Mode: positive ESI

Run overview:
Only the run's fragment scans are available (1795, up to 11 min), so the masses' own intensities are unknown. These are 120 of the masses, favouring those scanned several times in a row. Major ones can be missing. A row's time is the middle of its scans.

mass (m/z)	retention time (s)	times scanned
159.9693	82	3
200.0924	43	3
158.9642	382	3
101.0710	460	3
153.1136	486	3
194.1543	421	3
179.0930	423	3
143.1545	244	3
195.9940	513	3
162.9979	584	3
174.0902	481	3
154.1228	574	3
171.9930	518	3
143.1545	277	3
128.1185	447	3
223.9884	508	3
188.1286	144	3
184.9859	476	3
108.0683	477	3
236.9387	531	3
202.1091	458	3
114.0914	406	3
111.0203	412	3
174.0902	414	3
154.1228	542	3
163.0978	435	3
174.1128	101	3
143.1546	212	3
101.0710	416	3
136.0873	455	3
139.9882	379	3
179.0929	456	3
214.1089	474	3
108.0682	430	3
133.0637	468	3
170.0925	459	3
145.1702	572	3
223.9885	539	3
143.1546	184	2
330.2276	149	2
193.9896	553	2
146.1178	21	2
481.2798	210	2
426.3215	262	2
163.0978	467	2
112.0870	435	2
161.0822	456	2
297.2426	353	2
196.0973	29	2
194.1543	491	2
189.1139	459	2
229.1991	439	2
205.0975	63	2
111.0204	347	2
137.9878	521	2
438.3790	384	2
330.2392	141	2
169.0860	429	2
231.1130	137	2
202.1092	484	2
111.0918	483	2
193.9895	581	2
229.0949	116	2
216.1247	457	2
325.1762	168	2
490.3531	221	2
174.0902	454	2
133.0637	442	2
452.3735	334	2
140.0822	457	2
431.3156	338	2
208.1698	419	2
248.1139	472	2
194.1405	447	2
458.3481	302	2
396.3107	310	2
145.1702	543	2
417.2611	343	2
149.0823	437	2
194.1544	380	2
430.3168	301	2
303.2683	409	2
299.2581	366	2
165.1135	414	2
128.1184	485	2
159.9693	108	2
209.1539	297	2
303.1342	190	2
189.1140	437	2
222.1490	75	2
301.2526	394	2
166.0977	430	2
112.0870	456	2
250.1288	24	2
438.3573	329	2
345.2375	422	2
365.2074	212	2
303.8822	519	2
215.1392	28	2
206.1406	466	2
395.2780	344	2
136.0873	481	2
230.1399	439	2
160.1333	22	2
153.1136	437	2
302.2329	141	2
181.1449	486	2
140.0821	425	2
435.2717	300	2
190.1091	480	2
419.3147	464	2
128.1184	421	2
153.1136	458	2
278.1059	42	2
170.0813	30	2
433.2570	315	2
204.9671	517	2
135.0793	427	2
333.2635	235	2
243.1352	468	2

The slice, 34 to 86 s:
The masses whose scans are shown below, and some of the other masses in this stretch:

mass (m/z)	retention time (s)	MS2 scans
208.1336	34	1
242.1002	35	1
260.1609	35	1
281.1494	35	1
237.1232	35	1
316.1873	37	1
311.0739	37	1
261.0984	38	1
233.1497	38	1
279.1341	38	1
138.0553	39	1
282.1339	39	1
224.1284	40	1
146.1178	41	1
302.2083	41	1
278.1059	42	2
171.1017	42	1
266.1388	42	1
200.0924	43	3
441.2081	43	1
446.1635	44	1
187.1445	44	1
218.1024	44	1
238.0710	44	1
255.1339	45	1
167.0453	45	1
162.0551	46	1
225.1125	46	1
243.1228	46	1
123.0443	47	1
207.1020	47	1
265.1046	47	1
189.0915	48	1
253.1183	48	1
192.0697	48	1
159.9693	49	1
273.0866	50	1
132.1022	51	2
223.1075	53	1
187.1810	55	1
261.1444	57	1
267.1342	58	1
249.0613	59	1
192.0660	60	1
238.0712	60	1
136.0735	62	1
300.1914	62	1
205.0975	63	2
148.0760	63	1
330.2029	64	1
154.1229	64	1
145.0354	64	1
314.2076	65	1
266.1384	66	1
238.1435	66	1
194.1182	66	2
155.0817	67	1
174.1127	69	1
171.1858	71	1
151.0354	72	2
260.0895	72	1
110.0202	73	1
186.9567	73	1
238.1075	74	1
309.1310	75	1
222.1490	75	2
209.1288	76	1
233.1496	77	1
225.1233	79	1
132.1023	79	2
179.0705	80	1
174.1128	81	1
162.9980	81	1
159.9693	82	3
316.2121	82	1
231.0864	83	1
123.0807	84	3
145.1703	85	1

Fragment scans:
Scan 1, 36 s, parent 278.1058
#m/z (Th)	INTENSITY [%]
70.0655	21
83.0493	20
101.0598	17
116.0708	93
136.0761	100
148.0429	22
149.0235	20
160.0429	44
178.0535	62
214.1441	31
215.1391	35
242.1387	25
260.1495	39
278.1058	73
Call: Likely formula C11H19NO5S ([M+H]+, ion C11H20NO5S+).
Assigned peaks:
278.1058 = C11H20NO5S+ (precursor)
214.1441 = C11H20NO3+
178.0535 = C6H12NO3S+
160.0429 = C6H10NO2S+
149.0235 = C8H5O3+
148.0429 = C5H10NO2S+
136.0761 = C8H10NO+
116.0708 = C5H10NO2+
101.0598 = C5H9O2+
83.0493 = C5H7O+
70.0655 = C4H8N+

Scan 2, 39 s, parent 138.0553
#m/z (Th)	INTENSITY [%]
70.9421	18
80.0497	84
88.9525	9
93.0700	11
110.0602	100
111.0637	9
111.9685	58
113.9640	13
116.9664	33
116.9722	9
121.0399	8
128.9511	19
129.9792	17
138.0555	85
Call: Ion formula C7H8NO2+; adduct and structure open.
Assigned peaks:
138.0555 = C7H8NO2+ (precursor)
110.0602 = C6H8NO+
80.0497 = C5H6N+

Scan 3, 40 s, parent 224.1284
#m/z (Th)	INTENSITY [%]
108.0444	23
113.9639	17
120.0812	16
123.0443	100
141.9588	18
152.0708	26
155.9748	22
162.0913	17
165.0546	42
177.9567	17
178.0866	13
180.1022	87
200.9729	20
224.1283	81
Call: Ion formula C12H18NO3+; adduct and structure open.
Assigned peaks:
224.1283 = C12H18NO3+ (precursor)
180.1022 = C10H14NO2+
178.0866 = C10H12NO2+
165.0546 = C9H9O3+
162.0913 = C10H12NO+
152.0708 = C8H10NO2+
123.0443 = C7H7O2+
120.0812 = C8H10N+
108.0444 = C6H6NO+

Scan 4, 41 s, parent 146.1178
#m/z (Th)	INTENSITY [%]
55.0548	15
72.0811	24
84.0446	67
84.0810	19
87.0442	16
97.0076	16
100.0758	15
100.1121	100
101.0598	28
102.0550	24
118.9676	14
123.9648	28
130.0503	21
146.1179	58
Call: Ion formula C7H16NO2+; adduct and structure open.
Assigned peaks:
146.1179 = C7H16NO2+ (precursor)
102.0550 = C4H8NO2+
101.0598 = C5H9O2+
100.1121 = C6H14N+
100.0758 = C5H10NO+
87.0442 = C4H7O2+
84.0810 = C5H10N+
84.0446 = C4H6NO+
72.0811 = C4H10N+
55.0548 = C4H7+

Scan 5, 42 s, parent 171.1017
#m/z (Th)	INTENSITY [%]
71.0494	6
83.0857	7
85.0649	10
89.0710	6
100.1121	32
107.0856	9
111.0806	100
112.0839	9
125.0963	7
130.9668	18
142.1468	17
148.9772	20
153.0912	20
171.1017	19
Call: Likely formula C9H14O3 ([M+H]+, ion C9H15O3+).
Assigned peaks:
171.1017 = C9H15O3+ (precursor)
153.0912 = C9H13O2+
125.0963 = C8H13O+
111.0806 = C7H11O+
107.0856 = C8H11+
85.0649 = C5H9O+
83.0857 = C6H11+
71.0494 = C4H7O+

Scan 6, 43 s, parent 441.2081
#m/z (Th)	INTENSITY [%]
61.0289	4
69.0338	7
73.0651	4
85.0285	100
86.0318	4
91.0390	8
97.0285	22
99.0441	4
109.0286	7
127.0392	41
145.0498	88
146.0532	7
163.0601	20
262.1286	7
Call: Likely formula C17H29NO11 ([M+NH4]+, ion C17H33N2O11+).
Assigned peaks:
262.1286 = C11H20NO6+
163.0601 = C6H11O5+
145.0498 = C6H9O4+
127.0392 = C6H7O3+
109.0286 = C6H5O2+
97.0285 = C5H5O2+
91.0390 = C3H7O3+
85.0285 = C4H5O2+
73.0651 = C4H9O+
69.0338 = C4H5O+
Structure candidates for C17H29NO11 [M+NH4]+, most likely first:
Neolinustatin, CCC(C)(C#N)OC1OC(COC2OC(CO)C(O)C(O)C2O)C(O)C(O)C1O 0.15
other 0.85

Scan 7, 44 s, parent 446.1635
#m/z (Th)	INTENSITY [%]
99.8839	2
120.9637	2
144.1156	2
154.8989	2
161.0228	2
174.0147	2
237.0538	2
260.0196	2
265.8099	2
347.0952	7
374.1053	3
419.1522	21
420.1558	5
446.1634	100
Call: Appears at about the same time as scan 6, and the two masses fit one molecule, C17H29NO11, as [M+NH4]+ there and [M+Na]+ here. That would make the ion C17H29NNaO11+.
Assigned peaks:
446.1634 = C17H29NNaO11+ (precursor)
419.1522 = C16H28NaO11+
374.1053 = C13H21NNaO10+
347.0952 = C12H20NaO10+
161.0228 = C9H5O3+

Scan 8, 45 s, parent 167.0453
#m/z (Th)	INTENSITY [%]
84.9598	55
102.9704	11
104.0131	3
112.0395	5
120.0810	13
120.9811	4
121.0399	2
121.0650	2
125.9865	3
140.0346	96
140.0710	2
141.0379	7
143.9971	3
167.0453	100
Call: Likely formula C7H6N2O3 ([M+H]+, ion C7H7N2O3+).
Assigned peaks:
167.0453 = C7H7N2O3+ (precursor)
140.0346 = C6H6NO3+
112.0395 = C5H6NO2+
Structure candidates for C7H6N2O3 [M+H]+, most likely first:
6-carbamoylpyridine-2-carboxylic acid, NC(=O)c1cccc(C(=O)O)n1 0.12
2-carbamoylpyridine-4-carboxylic acid, NC(=O)c1cc(C(=O)O)ccn1 0.08
other 0.80

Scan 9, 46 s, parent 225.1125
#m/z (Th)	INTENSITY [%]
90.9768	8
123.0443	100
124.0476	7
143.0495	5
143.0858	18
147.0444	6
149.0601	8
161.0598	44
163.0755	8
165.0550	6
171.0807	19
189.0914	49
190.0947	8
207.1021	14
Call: Likely formula C12H16O4 ([M+H]+, ion C12H17O4+).
Assigned peaks:
207.1021 = C12H15O3+
189.0914 = C12H13O2+
171.0807 = C12H11O+
165.0550 = C9H9O3+
163.0755 = C10H11O2+
161.0598 = C10H9O2+
149.0601 = C9H9O2+
147.0444 = C9H7O2+
143.0858 = C11H11+
143.0495 = C10H7O+
123.0443 = C7H7O2+

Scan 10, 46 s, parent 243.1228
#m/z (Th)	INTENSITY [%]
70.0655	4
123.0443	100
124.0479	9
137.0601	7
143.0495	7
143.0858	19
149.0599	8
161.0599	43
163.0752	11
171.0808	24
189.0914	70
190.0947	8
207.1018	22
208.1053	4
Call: Likely formula C12H18O5 ([M+H]+, ion C12H19O5+).
Assigned peaks:
207.1018 = C12H15O3+
189.0914 = C12H13O2+
171.0808 = C12H11O+
163.0752 = C10H11O2+
161.0599 = C10H9O2+
149.0599 = C9H9O2+
143.0858 = C11H11+
143.0495 = C10H7O+
137.0601 = C8H9O2+
123.0443 = C7H7O2+

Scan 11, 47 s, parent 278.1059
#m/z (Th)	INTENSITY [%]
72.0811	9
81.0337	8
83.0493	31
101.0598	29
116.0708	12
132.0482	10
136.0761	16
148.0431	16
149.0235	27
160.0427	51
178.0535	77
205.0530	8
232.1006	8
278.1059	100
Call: Best ion formula, uncertain: C11H20NO5S+.
Assigned peaks:
278.1059 = C11H20NO5S+ (precursor)
232.1006 = C10H18NO3S+
205.0530 = C8H13O4S+
178.0535 = C6H12NO3S+
160.0427 = C6H10NO2S+
149.0235 = C8H5O3+
148.0431 = C5H10NO2S+
136.0761 = C8H10NO+
132.0482 = C5H10NOS+
116.0708 = C5H10NO2+
101.0598 = C5H9O2+
83.0493 = C5H7O+
81.0337 = C5H5O+
72.0811 = C4H10N+

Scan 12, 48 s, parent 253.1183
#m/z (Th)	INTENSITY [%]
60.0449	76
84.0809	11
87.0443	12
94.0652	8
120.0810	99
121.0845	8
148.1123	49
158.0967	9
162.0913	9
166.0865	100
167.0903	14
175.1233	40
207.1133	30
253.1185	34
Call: [M+H]+ of C12H16N2O4. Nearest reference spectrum Ser-phe, NC(CO)C(=O)NC(Cc1ccccc1)C(=O)O; the fit is partial, so an isomer is as likely.
Assigned peaks:
253.1185 = C12H17N2O4+ (precursor)
207.1133 = C11H15N2O2+
166.0865 = C9H12NO2+
162.0913 = C10H12NO+
120.0810 = C8H10N+
84.0809 = C5H10N+
60.0449 = C2H6NO+

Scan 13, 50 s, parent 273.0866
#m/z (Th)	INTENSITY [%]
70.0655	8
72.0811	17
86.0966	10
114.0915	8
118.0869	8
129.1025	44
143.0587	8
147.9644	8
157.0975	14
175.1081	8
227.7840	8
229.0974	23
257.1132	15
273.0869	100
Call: Mass differences fit CO2 to 229.0974. Small ions: 129.1025 C6H13N2O+, 118.0869 C5H12NO2+, 114.0915 C6H12NO+, 86.0966 C5H12N+, 72.0811 C4H10N+, 70.0655 C4H8N+. Formula candidates: C14H13N2O4+, score 0.20.

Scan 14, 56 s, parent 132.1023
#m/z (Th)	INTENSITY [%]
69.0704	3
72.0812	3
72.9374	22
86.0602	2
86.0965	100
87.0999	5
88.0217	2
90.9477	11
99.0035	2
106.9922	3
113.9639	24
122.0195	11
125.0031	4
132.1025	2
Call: Likely formula C6H13NO2 ([M+H]+, ion C6H14NO2+).
Assigned peaks:
132.1025 = C6H14NO2+ (precursor)
86.0965 = C5H12N+
Structure candidates for C6H13NO2 [M+H]+, most likely first:
Leucine, CC(C)CC(N)C(=O)O 0.29
Isoleucine, CCC(C)C(N)C(=O)O 0.12
Norleucine, CCCCC(N)C(=O)O 0.05
other 0.54

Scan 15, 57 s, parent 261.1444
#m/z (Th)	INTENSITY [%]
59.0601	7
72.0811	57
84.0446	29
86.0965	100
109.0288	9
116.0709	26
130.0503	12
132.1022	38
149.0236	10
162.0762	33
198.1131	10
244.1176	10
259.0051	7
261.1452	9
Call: Likely formula C11H20N2O5 ([M+H]+, ion C11H21N2O5+).
Assigned peaks:
261.1452 = C11H21N2O5+ (precursor)
244.1176 = C11H18NO5+
198.1131 = C10H16NO3+
162.0762 = C6H12NO4+
132.1022 = C6H14NO2+
130.0503 = C5H8NO3+
116.0709 = C5H10NO2+
109.0288 = C6H5O2+
86.0965 = C5H12N+
84.0446 = C4H6NO+
72.0811 = C4H10N+
59.0601 = C2H7N2+
Structure candidates for C11H20N2O5 [M+H]+, most likely first:
2-[(2-amino-3-methylbutanoyl)amino]hexanedioic acid, CC(C)C(N)C(=O)NC(CCCC(=O)O)C(=O)O (in silico) 0.06
COC(=O)CCC(NC(=O)C(N)C(C)C)C(=O)O 0.05
other 0.89

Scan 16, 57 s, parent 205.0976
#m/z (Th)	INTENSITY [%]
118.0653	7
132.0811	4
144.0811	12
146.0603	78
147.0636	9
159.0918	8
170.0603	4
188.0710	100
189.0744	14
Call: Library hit: Tryptophan; C11H12N2O2; [M+H]+; NC(Cc1c[nH]c2ccccc12)C(=O)O. The spectrum does not separate it from O=C(O)CNCc1c[nH]c2ccccc12.
Assigned peaks:
188.0710 = C11H10NO2+
170.0603 = C11H8NO+
159.0918 = C10H11N2+
146.0603 = C9H8NO+
144.0811 = C10H10N+
132.0811 = C9H10N+
118.0653 = C8H8N+

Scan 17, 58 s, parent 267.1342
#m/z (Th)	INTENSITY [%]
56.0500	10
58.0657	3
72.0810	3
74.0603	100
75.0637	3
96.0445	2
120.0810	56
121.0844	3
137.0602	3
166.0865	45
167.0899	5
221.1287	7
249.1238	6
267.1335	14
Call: [M+H]+ of H-Thr-Phe-OH (C13H18N2O4); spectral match. CC(O)C(N)C(=O)NC(Cc1ccccc1)C(=O)O Stereochemistry is not determined.
Assigned peaks:
267.1335 = C13H19N2O4+ (precursor)
249.1238 = C13H17N2O3+
221.1287 = C12H17N2O2+
166.0865 = C9H12NO2+
137.0602 = C8H9O2+
120.0810 = C8H10N+ phenylalanine immonium
74.0603 = C3H8NO+
72.0810 = C4H10N+
58.0657 = C3H8N+
56.0500 = C3H6N+

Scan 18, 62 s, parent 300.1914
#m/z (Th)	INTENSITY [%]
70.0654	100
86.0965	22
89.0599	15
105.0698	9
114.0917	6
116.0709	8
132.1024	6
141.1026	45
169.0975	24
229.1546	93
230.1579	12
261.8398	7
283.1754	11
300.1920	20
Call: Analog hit: diprotin A | CCC(C)C(N)C(=O)N1CCCC1C(=O)NC(C(=O)O)C(C)CC | [M+H]+ | delta -42.0470 | -C3H6. That gives C14H25N3O4 ([M+H]+). Treat the relationship as a lead only.
Assigned peaks:
300.1920 = C14H26N3O4+ (precursor)
229.1546 = C11H21N2O3+
169.0975 = C8H13N2O2+
141.1026 = C7H13N2O+
132.1024 = C6H14NO2+
116.0709 = C5H10NO2+
86.0965 = C5H12N+
70.0654 = C4H8N+

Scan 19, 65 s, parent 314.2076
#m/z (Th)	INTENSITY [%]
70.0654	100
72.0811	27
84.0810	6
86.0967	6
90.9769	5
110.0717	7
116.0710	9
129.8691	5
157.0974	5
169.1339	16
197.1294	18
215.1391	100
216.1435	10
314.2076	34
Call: Likely formula C15H27N3O4 ([M+H]+, ion C15H28N3O4+).
Assigned peaks:
314.2076 = C15H28N3O4+ (precursor)
215.1391 = C10H19N2O3+
197.1294 = C10H17N2O2+
169.1339 = C9H17N2O+
157.0974 = C7H13N2O2+
116.0710 = C5H10NO2+
110.0717 = C5H8N3+
86.0967 = C5H12N+
84.0810 = C5H10N+
72.0811 = C4H10N+
70.0654 = C4H8N+
Structure candidates for C15H27N3O4 [M+H]+, most likely first:
Val-Pro-Val, CC(C)C(N)C(=O)N1CCCC1C(=O)NC(C(=O)O)C(C)C 0.22
Pro-Val-Val, CC(C)C(NC(=O)C(NC(=O)C1CCCN1)C(C)C)C(=O)O 0.08
Val-Val-Pro, CC(C)C(N)C(=O)NC(C(=O)N1CCCC1C(=O)O)C(C)C 0.06
other 0.64

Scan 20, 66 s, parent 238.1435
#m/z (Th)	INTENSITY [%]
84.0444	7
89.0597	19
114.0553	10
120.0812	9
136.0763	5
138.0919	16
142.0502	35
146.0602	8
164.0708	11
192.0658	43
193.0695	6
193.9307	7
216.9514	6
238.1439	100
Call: Best ion formula, uncertain: C13H20NO3+. A better scan would help confirm this.
Assigned peaks:
238.1439 = C13H20NO3+ (precursor)
164.0708 = C9H10NO2+
142.0502 = C6H8NO3+
138.0919 = C8H12NO+
136.0763 = C8H10NO+
120.0812 = C8H10N+
114.0553 = C5H8NO2+
84.0444 = C4H6NO+

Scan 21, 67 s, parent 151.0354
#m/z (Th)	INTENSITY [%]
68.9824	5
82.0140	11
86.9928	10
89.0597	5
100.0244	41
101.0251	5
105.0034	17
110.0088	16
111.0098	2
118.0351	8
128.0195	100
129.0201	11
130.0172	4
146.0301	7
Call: Probably not a sample metabolite as such: magnesium adduct ion, MgC5H7N2O2+.

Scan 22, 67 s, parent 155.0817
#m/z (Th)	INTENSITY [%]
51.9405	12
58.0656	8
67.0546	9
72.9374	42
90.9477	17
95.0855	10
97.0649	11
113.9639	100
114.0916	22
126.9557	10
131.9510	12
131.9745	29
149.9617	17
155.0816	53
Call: Likely formula C7H10N2O2 ([M+H]+, ion C7H11N2O2+). Some main peaks are unassigned, so the spectrum may be mixed.

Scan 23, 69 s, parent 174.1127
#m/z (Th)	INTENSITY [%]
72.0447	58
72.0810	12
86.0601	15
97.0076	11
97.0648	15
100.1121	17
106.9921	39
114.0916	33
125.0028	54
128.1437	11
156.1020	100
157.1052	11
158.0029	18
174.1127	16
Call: Ion formula C8H16NO3+; adduct and structure open.
Assigned peaks:
174.1127 = C8H16NO3+ (precursor)
156.1020 = C8H14NO2+
114.0916 = C6H12NO+
100.1121 = C6H14N+
97.0648 = C6H9O+
86.0601 = C4H8NO+
72.0810 = C4H10N+
72.0447 = C3H6NO+

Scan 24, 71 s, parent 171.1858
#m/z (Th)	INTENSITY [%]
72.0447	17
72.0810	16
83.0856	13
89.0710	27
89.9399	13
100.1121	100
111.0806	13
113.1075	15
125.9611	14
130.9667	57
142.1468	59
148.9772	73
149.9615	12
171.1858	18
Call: Ion formula C10H23N2+; adduct and structure open. A better scan would help confirm this. Some main peaks are unassigned, so the spectrum may be mixed.

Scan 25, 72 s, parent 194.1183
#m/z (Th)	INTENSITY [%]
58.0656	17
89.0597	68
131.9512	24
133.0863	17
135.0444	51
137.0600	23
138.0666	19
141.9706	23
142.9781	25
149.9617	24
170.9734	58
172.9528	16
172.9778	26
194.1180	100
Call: Best ion formula, uncertain: C11H16NO2+. A better scan would help confirm this.

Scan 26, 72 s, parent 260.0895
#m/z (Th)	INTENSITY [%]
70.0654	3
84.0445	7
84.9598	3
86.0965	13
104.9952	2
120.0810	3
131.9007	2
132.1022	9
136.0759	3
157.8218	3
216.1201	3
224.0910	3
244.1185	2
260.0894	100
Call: Best ion formula, uncertain: C12H15NNaO4+.
Assigned peaks:
260.0894 = C12H15NNaO4+ (precursor)
136.0759 = C8H10NO+
120.0810 = C8H10N+
104.9952 = C4H2NaO2+
86.0965 = C5H12N+
84.0445 = C4H6NO+
70.0654 = C4H8N+

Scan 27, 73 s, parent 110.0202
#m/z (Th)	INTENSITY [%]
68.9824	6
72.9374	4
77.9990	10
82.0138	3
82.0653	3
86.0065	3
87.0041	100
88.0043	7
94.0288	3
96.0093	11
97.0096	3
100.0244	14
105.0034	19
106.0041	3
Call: Reads as inorganic or metal-containing ion.

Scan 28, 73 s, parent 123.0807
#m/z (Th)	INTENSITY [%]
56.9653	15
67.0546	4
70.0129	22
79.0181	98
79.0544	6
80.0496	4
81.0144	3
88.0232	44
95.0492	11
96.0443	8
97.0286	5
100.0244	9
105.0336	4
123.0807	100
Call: Likely formula C8H10O ([M+H]+, ion C8H11O+).
Assigned peaks:
123.0807 = C8H11O+ (precursor)
95.0492 = C6H7O+
79.0544 = C6H7+
79.0181 = C5H3O+

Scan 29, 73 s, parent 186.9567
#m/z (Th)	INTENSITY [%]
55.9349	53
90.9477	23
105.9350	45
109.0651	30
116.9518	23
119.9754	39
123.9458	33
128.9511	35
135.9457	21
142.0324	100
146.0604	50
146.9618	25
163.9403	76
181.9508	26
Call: Reads as inorganic or metal-containing ion.

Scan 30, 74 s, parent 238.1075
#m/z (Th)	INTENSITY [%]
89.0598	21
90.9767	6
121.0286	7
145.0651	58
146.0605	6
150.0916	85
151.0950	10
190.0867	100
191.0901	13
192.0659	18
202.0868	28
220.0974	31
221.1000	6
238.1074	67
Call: Ion formula C12H16NO4+; adduct and structure open.
Assigned peaks:
238.1074 = C12H16NO4+ (precursor)
220.0974 = C12H14NO3+
202.0868 = C12H12NO2+
192.0659 = C10H10NO3+
190.0867 = C11H12NO2+
150.0916 = C9H12NO+
146.0605 = C9H8NO+
145.0651 = C10H9O+
121.0286 = C7H5O2+
89.0598 = C4H9O2+

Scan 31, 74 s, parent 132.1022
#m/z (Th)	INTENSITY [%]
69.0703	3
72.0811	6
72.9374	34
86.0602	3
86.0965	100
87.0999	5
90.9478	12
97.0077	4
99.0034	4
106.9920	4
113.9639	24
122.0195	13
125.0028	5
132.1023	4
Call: Ion formula C6H14NO2+; adduct and structure open. May be an in-source fragment.
Assigned peaks:
132.1023 = C6H14NO2+ (precursor)
86.0965 = C5H12N+
72.0811 = C4H10N+

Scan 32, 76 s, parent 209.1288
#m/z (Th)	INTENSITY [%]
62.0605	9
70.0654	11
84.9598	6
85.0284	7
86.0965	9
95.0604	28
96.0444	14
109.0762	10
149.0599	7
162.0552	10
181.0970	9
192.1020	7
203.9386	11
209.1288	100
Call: Ion formula C11H17N2O2+; adduct and structure open.
Assigned peaks:
209.1288 = C11H17N2O2+ (precursor)
192.1020 = C11H14NO2+
181.0970 = C9H13N2O2+
149.0599 = C9H9O2+
109.0762 = C6H9N2+
96.0444 = C5H6NO+
95.0604 = C5H7N2+
86.0965 = C5H12N+
85.0284 = C4H5O2+
70.0654 = C4H8N+
62.0605 = C2H8NO+

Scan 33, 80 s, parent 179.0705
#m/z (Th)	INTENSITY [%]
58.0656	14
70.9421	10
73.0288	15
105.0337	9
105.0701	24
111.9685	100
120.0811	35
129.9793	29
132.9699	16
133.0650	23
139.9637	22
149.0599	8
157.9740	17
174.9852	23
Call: Mass differences fit CH2O2 to 133.0650, C2H2O3 to 105.0701. Small ions: 105.0701 C8H9+, 73.0288 C3H5O2+, 58.0656 C3H8N+.

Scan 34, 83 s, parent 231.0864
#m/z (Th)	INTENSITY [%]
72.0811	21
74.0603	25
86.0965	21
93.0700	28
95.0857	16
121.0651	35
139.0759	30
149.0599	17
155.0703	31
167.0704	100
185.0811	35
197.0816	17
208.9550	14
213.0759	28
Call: Ion C10H15O6+; neutral C10H14O6, RDBE 4; structure open.
Assigned peaks:
213.0759 = C10H13O5+
185.0811 = C9H13O4+
167.0704 = C9H11O3+
155.0703 = C8H11O3+
149.0599 = C9H9O2+
139.0759 = C8H11O2+
121.0651 = C8H9O+
95.0857 = C7H11+
93.0700 = C7H9+

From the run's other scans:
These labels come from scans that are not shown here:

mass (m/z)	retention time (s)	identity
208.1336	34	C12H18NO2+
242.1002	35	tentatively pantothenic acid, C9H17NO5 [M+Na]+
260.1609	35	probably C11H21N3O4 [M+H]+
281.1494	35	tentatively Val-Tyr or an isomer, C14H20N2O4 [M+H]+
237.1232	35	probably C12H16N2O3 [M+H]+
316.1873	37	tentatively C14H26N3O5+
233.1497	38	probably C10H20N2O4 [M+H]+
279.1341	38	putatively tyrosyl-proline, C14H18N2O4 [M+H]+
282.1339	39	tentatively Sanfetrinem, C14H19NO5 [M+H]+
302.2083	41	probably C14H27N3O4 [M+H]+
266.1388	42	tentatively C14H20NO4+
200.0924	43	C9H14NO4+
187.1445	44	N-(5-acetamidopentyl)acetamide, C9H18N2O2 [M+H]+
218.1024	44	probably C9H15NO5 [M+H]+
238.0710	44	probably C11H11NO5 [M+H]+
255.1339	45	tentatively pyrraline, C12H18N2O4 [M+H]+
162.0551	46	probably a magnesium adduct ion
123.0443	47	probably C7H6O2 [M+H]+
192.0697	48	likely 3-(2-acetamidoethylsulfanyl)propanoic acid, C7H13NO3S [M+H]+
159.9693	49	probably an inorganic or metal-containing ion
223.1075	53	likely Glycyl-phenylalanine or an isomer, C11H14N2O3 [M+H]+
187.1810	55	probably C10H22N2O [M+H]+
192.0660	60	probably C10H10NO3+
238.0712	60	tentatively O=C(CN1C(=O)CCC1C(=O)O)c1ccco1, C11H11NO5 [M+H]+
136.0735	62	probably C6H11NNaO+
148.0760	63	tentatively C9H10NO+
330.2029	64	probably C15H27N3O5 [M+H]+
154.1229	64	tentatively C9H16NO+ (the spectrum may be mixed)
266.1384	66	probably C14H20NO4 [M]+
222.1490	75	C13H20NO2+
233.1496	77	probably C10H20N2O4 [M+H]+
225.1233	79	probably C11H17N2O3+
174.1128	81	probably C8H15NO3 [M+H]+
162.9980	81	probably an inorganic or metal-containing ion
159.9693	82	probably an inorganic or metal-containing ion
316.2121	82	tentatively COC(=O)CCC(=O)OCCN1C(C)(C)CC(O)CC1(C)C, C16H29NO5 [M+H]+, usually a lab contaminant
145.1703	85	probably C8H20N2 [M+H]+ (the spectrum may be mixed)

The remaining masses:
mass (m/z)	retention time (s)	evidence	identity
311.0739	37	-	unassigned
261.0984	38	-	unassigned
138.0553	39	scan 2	C7H8NO2+
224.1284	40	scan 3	C12H18NO3+
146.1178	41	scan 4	C7H16NO2+
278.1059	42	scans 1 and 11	probably C11H19NO5S [M+H]+
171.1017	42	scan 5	probably C9H14O3 [M+H]+
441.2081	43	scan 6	probably C17H29NO11 [M+NH4]+
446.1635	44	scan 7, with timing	probably [M+Na]+ of the molecule that gives 441.2081 (C17H29NO11)
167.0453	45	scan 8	probably C7H6N2O3 [M+H]+
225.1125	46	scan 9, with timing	probably [M+H-H2O]+ of the molecule that gives 243.1228 (C12H18O5)
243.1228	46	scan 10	probably C12H18O5 [M+H]+
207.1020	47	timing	probably [M+H-2H2O]+ of the molecule that gives 243.1228 (C12H18O5)
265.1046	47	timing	probably [M+Na]+ of the molecule that gives 243.1228 (C12H18O5)
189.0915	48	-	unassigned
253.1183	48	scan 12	tentatively Ser-phe or an isomer, C12H16N2O4 [M+H]+
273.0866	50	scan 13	unassigned
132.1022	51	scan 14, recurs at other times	probably C6H13NO2 [M+H]+ (perhaps background, or a peak's tail)
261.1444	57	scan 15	probably C11H20N2O5 [M+H]+
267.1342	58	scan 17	putatively H-Thr-Phe-OH, C13H18N2O4 [M+H]+
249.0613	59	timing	probably [M+2Na-H]+ of the molecule that gives 205.0975 (putatively Tryptophan or an isomer)
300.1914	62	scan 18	probably C14H25N3O4 [M+H]+
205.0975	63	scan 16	putatively Tryptophan or an isomer, C11H12N2O2 [M+H]+
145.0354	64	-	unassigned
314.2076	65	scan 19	probably C15H27N3O4 [M+H]+
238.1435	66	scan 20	tentatively C13H20NO3+
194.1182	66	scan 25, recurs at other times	tentatively C11H16NO2+ (perhaps background, or a peak's tail)
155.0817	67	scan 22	probably C7H10N2O2 [M+H]+ (the spectrum may be mixed)
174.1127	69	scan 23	C8H16NO3+
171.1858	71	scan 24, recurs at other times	probably C10H23N2+ (the spectrum may be mixed) (perhaps background, or a peak's tail)
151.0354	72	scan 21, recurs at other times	probably a magnesium adduct ion (perhaps background, or a peak's tail)
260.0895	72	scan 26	tentatively C12H15NNaO4+
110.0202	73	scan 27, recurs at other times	probably an inorganic or metal-containing ion (perhaps background, or a peak's tail)
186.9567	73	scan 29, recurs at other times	probably an inorganic or metal-containing ion (perhaps background, or a peak's tail)
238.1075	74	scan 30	C12H16NO4+
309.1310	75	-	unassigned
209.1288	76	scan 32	C11H17N2O2+
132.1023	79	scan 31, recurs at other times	C6H14NO2+ (perhaps background, or a peak's tail)
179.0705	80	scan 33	unassigned
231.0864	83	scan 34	C10H15O6+
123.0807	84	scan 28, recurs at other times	probably C8H10O [M+H]+ (perhaps background, or a peak's tail)

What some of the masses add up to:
- At 43 s, 2 masses probably come from one molecule, C17H29NO11: 441.2081 [M+NH4]+ and 446.1635 [M+Na]+.
- At 46 s, 4 masses probably come from one molecule, C12H18O5: 243.1228 [M+H]+, 265.1046 [M+Na]+, 225.1125 [M+H-H2O]+ and 207.1020 [M+H-2H2O]+.
- At 63 s, 2 masses probably come from one molecule, putatively Tryptophan or an isomer (C11H12N2O2): 205.0975 [M+H]+ and 249.0613 [M+2Na-H]+.